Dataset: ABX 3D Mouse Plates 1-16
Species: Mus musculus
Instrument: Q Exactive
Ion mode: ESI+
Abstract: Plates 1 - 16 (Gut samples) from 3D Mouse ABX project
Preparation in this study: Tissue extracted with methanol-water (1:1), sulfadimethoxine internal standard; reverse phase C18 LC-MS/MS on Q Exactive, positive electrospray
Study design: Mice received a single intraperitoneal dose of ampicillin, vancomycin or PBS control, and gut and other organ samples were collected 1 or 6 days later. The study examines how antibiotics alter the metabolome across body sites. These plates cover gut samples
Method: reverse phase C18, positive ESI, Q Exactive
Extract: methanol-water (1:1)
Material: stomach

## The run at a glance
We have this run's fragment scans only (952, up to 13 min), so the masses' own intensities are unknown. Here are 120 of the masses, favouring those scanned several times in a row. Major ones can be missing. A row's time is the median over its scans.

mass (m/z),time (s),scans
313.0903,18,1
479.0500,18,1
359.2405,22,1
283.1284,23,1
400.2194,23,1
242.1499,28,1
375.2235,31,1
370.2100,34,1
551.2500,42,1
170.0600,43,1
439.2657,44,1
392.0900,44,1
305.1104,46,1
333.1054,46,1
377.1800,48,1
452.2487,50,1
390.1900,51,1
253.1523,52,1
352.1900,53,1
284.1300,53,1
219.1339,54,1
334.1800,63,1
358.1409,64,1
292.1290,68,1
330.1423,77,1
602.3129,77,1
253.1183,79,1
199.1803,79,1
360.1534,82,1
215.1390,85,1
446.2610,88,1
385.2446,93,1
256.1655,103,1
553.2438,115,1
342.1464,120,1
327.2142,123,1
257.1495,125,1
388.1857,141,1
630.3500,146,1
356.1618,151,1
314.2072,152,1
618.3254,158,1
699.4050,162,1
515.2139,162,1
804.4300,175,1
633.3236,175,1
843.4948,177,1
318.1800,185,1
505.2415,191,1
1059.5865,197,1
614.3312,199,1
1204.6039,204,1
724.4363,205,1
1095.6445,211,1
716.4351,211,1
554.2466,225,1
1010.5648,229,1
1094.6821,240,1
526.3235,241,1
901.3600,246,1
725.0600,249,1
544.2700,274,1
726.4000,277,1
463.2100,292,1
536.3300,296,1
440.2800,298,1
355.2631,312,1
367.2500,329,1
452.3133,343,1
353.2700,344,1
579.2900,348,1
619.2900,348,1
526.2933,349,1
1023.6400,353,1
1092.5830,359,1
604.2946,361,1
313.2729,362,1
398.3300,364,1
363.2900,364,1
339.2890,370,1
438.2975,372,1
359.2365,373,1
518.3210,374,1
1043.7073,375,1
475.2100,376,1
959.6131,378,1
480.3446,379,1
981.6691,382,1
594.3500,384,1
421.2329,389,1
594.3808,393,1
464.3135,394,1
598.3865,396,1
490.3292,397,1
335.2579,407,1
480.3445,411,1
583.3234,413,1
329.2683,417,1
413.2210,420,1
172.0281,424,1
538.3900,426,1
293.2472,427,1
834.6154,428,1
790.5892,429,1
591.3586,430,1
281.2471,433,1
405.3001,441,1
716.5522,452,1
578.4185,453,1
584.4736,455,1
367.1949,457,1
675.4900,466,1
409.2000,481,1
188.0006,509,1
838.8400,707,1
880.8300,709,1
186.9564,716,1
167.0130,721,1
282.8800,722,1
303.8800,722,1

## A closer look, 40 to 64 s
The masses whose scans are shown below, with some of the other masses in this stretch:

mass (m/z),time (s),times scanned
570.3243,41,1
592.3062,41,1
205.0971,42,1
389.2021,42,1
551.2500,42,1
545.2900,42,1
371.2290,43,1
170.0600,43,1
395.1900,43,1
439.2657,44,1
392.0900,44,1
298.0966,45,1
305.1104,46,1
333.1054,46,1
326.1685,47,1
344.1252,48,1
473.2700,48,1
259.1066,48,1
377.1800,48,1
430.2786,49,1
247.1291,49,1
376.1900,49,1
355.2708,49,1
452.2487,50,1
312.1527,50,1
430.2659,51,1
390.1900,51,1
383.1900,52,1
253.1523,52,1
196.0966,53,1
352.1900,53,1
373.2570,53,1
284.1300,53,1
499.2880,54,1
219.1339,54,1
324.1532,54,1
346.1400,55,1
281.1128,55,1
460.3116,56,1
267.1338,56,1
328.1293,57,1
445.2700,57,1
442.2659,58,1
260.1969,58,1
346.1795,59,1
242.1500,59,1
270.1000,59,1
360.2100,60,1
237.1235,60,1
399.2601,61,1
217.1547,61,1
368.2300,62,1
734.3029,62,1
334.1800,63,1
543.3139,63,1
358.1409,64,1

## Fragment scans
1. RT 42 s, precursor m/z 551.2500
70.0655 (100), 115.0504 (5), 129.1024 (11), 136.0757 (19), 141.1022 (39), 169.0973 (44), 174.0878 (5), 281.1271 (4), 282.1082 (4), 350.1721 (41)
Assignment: Low-mass fragments fit 169.0973 C8H13N2O2+, 141.1022 C7H13N2O+, 136.0757 C8H10NO+, 129.1024 C6H13N2O+, 70.0655 C4H8N+. Commonly read as 136.0757 (tyrosine immonium), 70.0655 (proline immonium), though other structures fit. Ranked ion formulas (unconfirmed): C29H35N4O7+ 0.09.

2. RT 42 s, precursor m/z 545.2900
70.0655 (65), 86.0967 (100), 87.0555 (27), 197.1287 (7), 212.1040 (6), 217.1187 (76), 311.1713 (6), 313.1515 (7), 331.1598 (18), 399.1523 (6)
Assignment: Peaks explained: 217.1187 C9H17N2O4+, 86.0967 C5H12N+, 70.0655 C4H8N+. C23H41N6O9+; most likely C23H40N6O9 as [M+H]+. No structure assigned.

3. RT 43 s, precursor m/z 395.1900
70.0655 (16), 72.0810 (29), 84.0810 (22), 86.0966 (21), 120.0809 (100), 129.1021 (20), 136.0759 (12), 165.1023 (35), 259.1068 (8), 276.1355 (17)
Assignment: Low-mass fragments fit 165.1023 C9H13N2O+, 120.0809 C8H10N+, 86.0966 C5H12N+, 84.0810 C5H10N+, 72.0810 C4H10N+. Commonly read as 120.0809 (phenylalanine immonium), 86.0966 (leucine or isoleucine immonium), 84.0810 (lysine or pipecolate immonium), though other structures fit.

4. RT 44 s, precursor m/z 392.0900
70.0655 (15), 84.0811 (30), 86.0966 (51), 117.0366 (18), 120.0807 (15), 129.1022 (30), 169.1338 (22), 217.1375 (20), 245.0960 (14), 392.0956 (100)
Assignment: Low-mass fragments fit 169.1338 C9H17N2O+, 129.1022 C6H13N2O+, 120.0807 C8H10N+, 86.0966 C5H12N+, 84.0811 C5H10N+. Commonly read as 120.0807 (phenylalanine immonium), 86.0966 (leucine or isoleucine immonium), 84.0811 (lysine or pipecolate immonium), though other structures fit. Ranked ion formulas (unconfirmed): C15H17F3N3O4S+ 0.59; C17H18N3O6S+ 0.10. If right, neutral C15H16F3N3O4S, [M+H]+.

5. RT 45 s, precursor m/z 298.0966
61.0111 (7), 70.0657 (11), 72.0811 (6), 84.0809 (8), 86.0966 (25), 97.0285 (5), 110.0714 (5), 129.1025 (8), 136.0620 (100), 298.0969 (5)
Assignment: Level 3: C11H15N5O3S | [M+H]+ | 5'-methylthioadenosine or isomer | CSCC1OC(n2cnc3c(N)ncnc32)C(O)C1O

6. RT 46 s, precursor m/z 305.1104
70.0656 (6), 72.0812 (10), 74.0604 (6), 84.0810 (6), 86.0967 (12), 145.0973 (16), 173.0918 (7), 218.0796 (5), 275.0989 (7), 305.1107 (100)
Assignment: Fragment formulas: 145.0973 C6H13N2O2+, 86.0967 C5H12N+, 72.0812 C4H10N+. C13H18N2NaO5+; most likely C13H18N2O5 as [M+Na]+. No structure assigned. Class: Carboxylic acids and derivatives.

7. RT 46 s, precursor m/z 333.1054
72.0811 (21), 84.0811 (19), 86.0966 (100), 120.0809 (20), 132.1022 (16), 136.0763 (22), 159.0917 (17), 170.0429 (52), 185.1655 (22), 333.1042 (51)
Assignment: C14H18N2NaO6+; most likely C14H18N2O6 as [M+Na]+. No structure assigned.

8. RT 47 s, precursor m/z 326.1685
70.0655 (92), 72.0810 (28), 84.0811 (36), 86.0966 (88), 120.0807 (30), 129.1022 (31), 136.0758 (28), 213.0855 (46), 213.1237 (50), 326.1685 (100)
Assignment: C13H25N3NaO5+; most likely C13H25N3O5 as [M+Na]+. No structure assigned.

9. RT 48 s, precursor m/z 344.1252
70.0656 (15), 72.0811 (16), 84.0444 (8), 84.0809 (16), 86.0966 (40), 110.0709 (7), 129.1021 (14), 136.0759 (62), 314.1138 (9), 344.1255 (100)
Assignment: Low-mass fragments fit 136.0759 C8H10NO+, 86.0966 C5H12N+, 84.0809 C5H10N+, 72.0811 C4H10N+, 70.0656 C4H8N+. Commonly read as 136.0759 (tyrosine immonium), 86.0966 (leucine or isoleucine immonium), 84.0809 (lysine or pipecolate immonium), though other structures fit. Ranked ion formulas (unconfirmed): C17H18N3O5+ 0.21.

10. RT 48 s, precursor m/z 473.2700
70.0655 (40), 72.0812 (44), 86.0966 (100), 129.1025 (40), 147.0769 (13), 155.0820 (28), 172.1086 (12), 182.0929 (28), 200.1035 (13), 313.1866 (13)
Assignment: Low-mass fragments fit 155.0820 C7H11N2O2+, 129.1025 C6H13N2O+, 86.0966 C5H12N+, 72.0812 C4H10N+, 70.0655 C4H8N+. Commonly read as 86.0966 (leucine or isoleucine immonium), 70.0655 (proline immonium), though other structures fit.

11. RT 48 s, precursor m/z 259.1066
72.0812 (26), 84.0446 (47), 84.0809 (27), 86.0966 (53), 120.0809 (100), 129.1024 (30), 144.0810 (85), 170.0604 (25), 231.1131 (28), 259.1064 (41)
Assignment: Precursor loses CO to 231.1131. Low-mass fragments fit 144.0810 C10H10N+, 129.1024 C6H13N2O+, 120.0809 C8H10N+, 86.0966 C5H12N+, 84.0446 C4H6NO+. Commonly read as 120.0809 (phenylalanine immonium), 86.0966 (leucine or isoleucine immonium), 84.0446 (glutamate or glutamine fragment), though other structures fit. Ranked ion formulas (unconfirmed): C14H15N2O3+ 0.26.

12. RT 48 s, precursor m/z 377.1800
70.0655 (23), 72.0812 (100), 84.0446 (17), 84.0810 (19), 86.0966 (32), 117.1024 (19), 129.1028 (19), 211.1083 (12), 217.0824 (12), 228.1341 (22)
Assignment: Low-mass fragments fit 129.1028 C6H13N2O+, 86.0966 C5H12N+, 84.0810 C5H10N+, 72.0812 C4H10N+, 70.0655 C4H8N+. Commonly read as 86.0966 (leucine or isoleucine immonium), 84.0810 (lysine or pipecolate immonium), 70.0655 (proline immonium), though other structures fit.

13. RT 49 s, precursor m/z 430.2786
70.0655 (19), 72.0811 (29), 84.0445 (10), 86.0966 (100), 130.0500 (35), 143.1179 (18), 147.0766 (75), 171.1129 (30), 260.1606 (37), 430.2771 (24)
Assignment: Low-mass fragments fit 171.1129 C8H15N2O2+, 147.0766 C5H11N2O3+, 130.0500 C5H8NO3+, 86.0966 C5H12N+, 72.0811 C4H10N+. Commonly read as 86.0966 (leucine or isoleucine immonium), though other structures fit. Ranked ion formulas (unconfirmed): C21H37N5NaO3+ 0.09.

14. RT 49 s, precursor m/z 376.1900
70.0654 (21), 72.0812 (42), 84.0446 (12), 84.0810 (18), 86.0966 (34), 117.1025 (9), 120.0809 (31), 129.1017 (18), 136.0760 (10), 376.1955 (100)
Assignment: Low-mass fragments fit 120.0809 C8H10N+, 86.0966 C5H12N+, 84.0810 C5H10N+, 72.0812 C4H10N+, 70.0654 C4H8N+. Commonly read as 120.0809 (phenylalanine immonium), 86.0966 (leucine or isoleucine immonium), 84.0810 (lysine or pipecolate immonium), though other structures fit. Ranked ion formulas (unconfirmed): C16H30N3O5S+ 0.42.

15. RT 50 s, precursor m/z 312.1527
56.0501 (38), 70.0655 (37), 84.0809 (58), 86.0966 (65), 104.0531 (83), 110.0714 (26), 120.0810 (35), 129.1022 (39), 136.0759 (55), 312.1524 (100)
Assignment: Ion formula probably C9H22N5O7+. Possibly formed in the source.

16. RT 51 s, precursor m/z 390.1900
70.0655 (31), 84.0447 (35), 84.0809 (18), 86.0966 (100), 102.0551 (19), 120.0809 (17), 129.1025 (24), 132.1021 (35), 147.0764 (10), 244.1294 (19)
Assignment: Low-mass fragments fit 132.1021 C6H14NO2+, 129.1025 C6H13N2O+, 86.0966 C5H12N+, 84.0447 C4H6NO+, 70.0655 C4H8N+. Commonly read as 86.0966 (leucine or isoleucine immonium), 84.0447 (glutamate or glutamine fragment), 70.0655 (proline immonium), though other structures fit.

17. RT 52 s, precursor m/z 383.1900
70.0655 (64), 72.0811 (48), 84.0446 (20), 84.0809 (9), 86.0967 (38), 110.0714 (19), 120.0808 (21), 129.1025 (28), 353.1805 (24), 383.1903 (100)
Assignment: Precursor loses CH2O to 353.1805. C15H28N4NaO6+; most likely C15H28N4O6 as [M+Na]+. No structure assigned. This ion alone may not settle the call.

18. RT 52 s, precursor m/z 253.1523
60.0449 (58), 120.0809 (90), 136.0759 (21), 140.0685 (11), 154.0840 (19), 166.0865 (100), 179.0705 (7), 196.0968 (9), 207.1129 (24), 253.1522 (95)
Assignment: C11H22N2NaO3+; most likely C11H22N2O3 as [M+Na]+. No structure assigned.

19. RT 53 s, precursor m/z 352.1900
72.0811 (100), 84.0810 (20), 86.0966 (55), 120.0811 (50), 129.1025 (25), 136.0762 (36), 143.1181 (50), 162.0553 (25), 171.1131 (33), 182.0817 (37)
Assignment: Low-mass fragments fit 143.1181 C7H15N2O+, 136.0762 C8H10NO+, 120.0811 C8H10N+, 86.0966 C5H12N+, 72.0811 C4H10N+. Commonly read as 136.0762 (tyrosine immonium), 120.0811 (phenylalanine immonium), 86.0966 (leucine or isoleucine immonium), though other structures fit. Ranked ion formulas (unconfirmed): C14H30N3O5S+ 0.38.

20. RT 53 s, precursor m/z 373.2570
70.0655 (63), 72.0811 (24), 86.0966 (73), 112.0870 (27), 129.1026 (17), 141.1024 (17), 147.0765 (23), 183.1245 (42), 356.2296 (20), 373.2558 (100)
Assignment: Ion formula probably C16H33N6O4+.

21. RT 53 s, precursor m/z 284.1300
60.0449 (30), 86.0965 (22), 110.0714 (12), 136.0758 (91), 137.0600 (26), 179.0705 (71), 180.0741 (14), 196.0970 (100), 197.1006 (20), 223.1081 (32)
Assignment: Assigned product ions: 196.0970 C10H14NO3+, 179.0705 C10H11O3+, 137.0600 C8H9O2+, 136.0758 C8H10NO+, 86.0965 C5H12N+, 60.0449 C2H6NO+. Ion formula probably C14H22NO3S+.

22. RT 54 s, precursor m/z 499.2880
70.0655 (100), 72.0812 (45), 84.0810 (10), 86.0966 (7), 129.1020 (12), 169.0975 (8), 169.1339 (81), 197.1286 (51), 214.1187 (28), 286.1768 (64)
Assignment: C22H39N6O7+; most likely C22H38N6O7 as [M+H]+. No structure assigned.

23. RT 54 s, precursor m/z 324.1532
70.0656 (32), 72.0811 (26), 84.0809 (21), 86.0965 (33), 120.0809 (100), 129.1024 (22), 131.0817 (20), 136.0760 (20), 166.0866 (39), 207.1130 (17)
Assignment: Assigned product ions: 166.0866 C9H12NO2+, 129.1024 C6H13N2O+, 120.0809 C8H10N+, 86.0965 C5H12N+, 72.0811 C4H10N+, 70.0656 C4H8N+. [M+H]+ of C15H21N3O5; probably Ala-Ser-Phe, CC(N)C(=O)NC(CO)C(=O)NC(Cc1ccccc1)C(=O)O or a near isomer.

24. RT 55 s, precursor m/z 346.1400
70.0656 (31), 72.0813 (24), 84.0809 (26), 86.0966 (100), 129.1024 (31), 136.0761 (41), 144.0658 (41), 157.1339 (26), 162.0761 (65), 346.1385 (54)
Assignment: Low-mass fragments fit 144.0658 C6H10NO3+, 136.0761 C8H10NO+, 129.1024 C6H13N2O+, 86.0966 C5H12N+, 70.0656 C4H8N+. Commonly read as 136.0761 (tyrosine immonium), 86.0966 (leucine or isoleucine immonium), 70.0656 (proline immonium), though other structures fit. Ranked ion formulas (unconfirmed): C17H20N3O5+ 0.72. If right, neutral C17H19N3O5, [M+H]+.

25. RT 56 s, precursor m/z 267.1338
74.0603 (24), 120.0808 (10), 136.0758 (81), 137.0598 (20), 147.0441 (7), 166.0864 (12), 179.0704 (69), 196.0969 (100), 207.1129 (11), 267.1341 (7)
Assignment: Precursor loses C2H4O2 to 207.1129. Assigned ions: 196.0969 C10H14NO3+, 136.0758 C8H10NO+. C13H19N2O4+; most likely C13H18N2O4 as [M+H]+. No structure assigned. Class: Carboxylic acids and derivatives.

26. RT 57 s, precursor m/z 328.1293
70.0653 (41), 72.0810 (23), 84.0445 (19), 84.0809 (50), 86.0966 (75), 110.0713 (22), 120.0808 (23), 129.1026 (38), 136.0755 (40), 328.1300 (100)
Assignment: Ion formula probably C12H23N3NaO4S+. This scan alone may not settle the call.

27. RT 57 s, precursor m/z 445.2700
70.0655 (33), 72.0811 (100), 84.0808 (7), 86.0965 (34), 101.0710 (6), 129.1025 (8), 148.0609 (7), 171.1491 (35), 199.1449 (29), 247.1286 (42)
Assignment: Low-mass fragments fit 148.0609 C5H10NO4+, 129.1025 C6H13N2O+, 86.0965 C5H12N+, 72.0811 C4H10N+, 70.0655 C4H8N+. Commonly read as 86.0965 (leucine or isoleucine immonium), 70.0655 (proline immonium), though other structures fit. Ranked ion formulas (unconfirmed): C25H37N2O5+ 0.57.

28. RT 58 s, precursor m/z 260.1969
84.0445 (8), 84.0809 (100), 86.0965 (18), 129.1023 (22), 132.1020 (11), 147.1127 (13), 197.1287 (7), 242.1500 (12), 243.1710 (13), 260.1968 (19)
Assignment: Precursor loses NH3 to 243.1710. [M+H]+ of C12H25N3O3; a weak lead is H-Lys-Leu-OH, CC(C)CC(NC(=O)C(N)CCCCN)C(=O)O or something close to it.

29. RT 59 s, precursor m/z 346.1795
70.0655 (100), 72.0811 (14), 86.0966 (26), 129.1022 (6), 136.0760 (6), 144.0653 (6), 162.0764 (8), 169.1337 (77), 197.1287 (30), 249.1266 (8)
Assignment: [M+H]+ of C15H27N3O4S; probably Pro-Val-Met, CSCCC(NC(=O)C(NC(=O)C1CCCN1)C(C)C)C(=O)O or a near isomer. Class: Carboxylic acids and derivatives.

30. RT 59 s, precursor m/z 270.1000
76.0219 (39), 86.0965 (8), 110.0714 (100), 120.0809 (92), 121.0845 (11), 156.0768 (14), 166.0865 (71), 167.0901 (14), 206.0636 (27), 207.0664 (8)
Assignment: Low-mass fragments fit 156.0768 C6H10N3O2+, 120.0809 C8H10N+, 110.0714 C5H8N3+, 86.0965 C5H12N+. Commonly read as 120.0809 (phenylalanine immonium), 110.0714 (histidine immonium), though other structures fit. Ranked ion formulas (unconfirmed): C12H17ClN3O2+ 0.45.

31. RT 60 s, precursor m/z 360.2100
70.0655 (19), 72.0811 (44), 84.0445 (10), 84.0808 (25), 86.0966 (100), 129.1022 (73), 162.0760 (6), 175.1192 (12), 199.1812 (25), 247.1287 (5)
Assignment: Low-mass fragments fit 129.1022 C6H13N2O+, 86.0966 C5H12N+, 84.0808 C5H10N+, 72.0811 C4H10N+, 70.0655 C4H8N+. Commonly read as 86.0966 (leucine or isoleucine immonium), 84.0808 (lysine or pipecolate immonium), 70.0655 (proline immonium), though other structures fit. Ranked ion formulas (unconfirmed): C20H30N3OS+ 0.30.

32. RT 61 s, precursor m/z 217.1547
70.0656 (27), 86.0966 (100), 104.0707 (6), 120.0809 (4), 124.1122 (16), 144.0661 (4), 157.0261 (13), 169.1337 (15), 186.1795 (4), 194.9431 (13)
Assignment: C10H21N2O3+; most likely C10H20N2O3 as [M+H]+. No structure assigned.

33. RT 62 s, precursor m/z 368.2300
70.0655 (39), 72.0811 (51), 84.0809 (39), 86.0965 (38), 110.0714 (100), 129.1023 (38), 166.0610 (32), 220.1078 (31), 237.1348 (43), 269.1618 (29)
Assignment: [M+H]+ of C17H29N5O4; a weak lead is CC(C)CC(N)C(=O)NC(Cc1cnc[nH]1)C(=O)NC(C(=O)O)C(C)C or something close to it.

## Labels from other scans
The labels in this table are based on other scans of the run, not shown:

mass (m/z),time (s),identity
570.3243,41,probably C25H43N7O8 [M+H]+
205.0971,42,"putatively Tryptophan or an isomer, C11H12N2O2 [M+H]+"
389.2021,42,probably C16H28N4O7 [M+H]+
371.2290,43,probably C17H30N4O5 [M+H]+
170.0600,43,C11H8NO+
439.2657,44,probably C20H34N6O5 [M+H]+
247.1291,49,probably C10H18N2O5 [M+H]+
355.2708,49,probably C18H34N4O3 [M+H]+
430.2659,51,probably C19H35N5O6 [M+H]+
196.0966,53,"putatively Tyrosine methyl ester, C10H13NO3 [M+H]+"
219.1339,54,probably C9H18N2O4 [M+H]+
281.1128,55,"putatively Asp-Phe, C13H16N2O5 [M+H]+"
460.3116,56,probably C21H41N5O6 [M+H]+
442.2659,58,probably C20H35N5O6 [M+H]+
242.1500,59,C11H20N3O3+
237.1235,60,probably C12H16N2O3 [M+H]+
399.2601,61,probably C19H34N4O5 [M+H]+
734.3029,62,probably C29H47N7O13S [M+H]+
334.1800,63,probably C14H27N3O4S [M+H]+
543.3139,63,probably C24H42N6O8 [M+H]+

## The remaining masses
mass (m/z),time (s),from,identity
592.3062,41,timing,probably [M+Na]+ of the molecule that gives 570.3243 (C25H43N7O8)
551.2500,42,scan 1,not assigned
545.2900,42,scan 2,probably C23H40N6O9 [M+H]+
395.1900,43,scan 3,not assigned
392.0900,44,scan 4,not assigned
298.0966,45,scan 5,"tentatively 5'-methylthioadenosine or an isomer, C11H15N5O3S [M+H]+"
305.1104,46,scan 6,probably C13H18N2O5 [M+Na]+
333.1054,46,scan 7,probably C14H18N2O6 [M+Na]+
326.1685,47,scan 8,probably C13H25N3O5 [M+Na]+
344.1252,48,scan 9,not assigned
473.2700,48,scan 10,not assigned
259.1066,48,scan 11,not assigned
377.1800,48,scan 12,not assigned
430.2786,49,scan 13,not assigned
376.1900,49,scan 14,not assigned
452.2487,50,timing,probably [M+Na]+ of the molecule that gives 430.2659 (C19H35N5O6)
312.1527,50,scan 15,tentatively C9H22N5O7+
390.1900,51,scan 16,not assigned
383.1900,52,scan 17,probably C15H28N4O6 [M+Na]+
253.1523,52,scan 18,probably C11H22N2O3 [M+Na]+
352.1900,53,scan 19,not assigned
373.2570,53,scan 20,tentatively C16H33N6O4+
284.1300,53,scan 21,tentatively C14H22NO3S+
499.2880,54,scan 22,probably C22H38N6O7 [M+H]+
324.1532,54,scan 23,"likely Ala-Ser-Phe or an isomer, C15H21N3O5 [M+H]+"
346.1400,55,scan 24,not assigned
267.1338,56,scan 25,probably C13H18N2O4 [M+H]+
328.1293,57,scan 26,tentatively C12H23N3NaO4S+
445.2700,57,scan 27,not assigned
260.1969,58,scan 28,"tentatively H-Lys-Leu-OH or an isomer, C12H25N3O3 [M+H]+"
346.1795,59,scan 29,"likely Pro-Val-Met or an isomer, C15H27N3O4S [M+H]+"
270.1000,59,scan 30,not assigned
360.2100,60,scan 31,not assigned
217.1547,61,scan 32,probably C10H20N2O3 [M+H]+
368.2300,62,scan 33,"tentatively CC(C)CC(N)C(=O)NC(Cc1cnc[nH]1)C(=O)NC(C(=O)O)C(C)C or an isomer, C17H29N5O4 [M+H]+"
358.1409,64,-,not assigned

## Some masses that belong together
- At 41 s, 2 masses probably come from one molecule, C25H43N7O8: 570.3243 [M+H]+ and 592.3062 [M+Na]+.
- At 51 s, 2 masses probably come from one molecule, C19H35N5O6: 430.2659 [M+H]+ and 452.2487 [M+Na]+.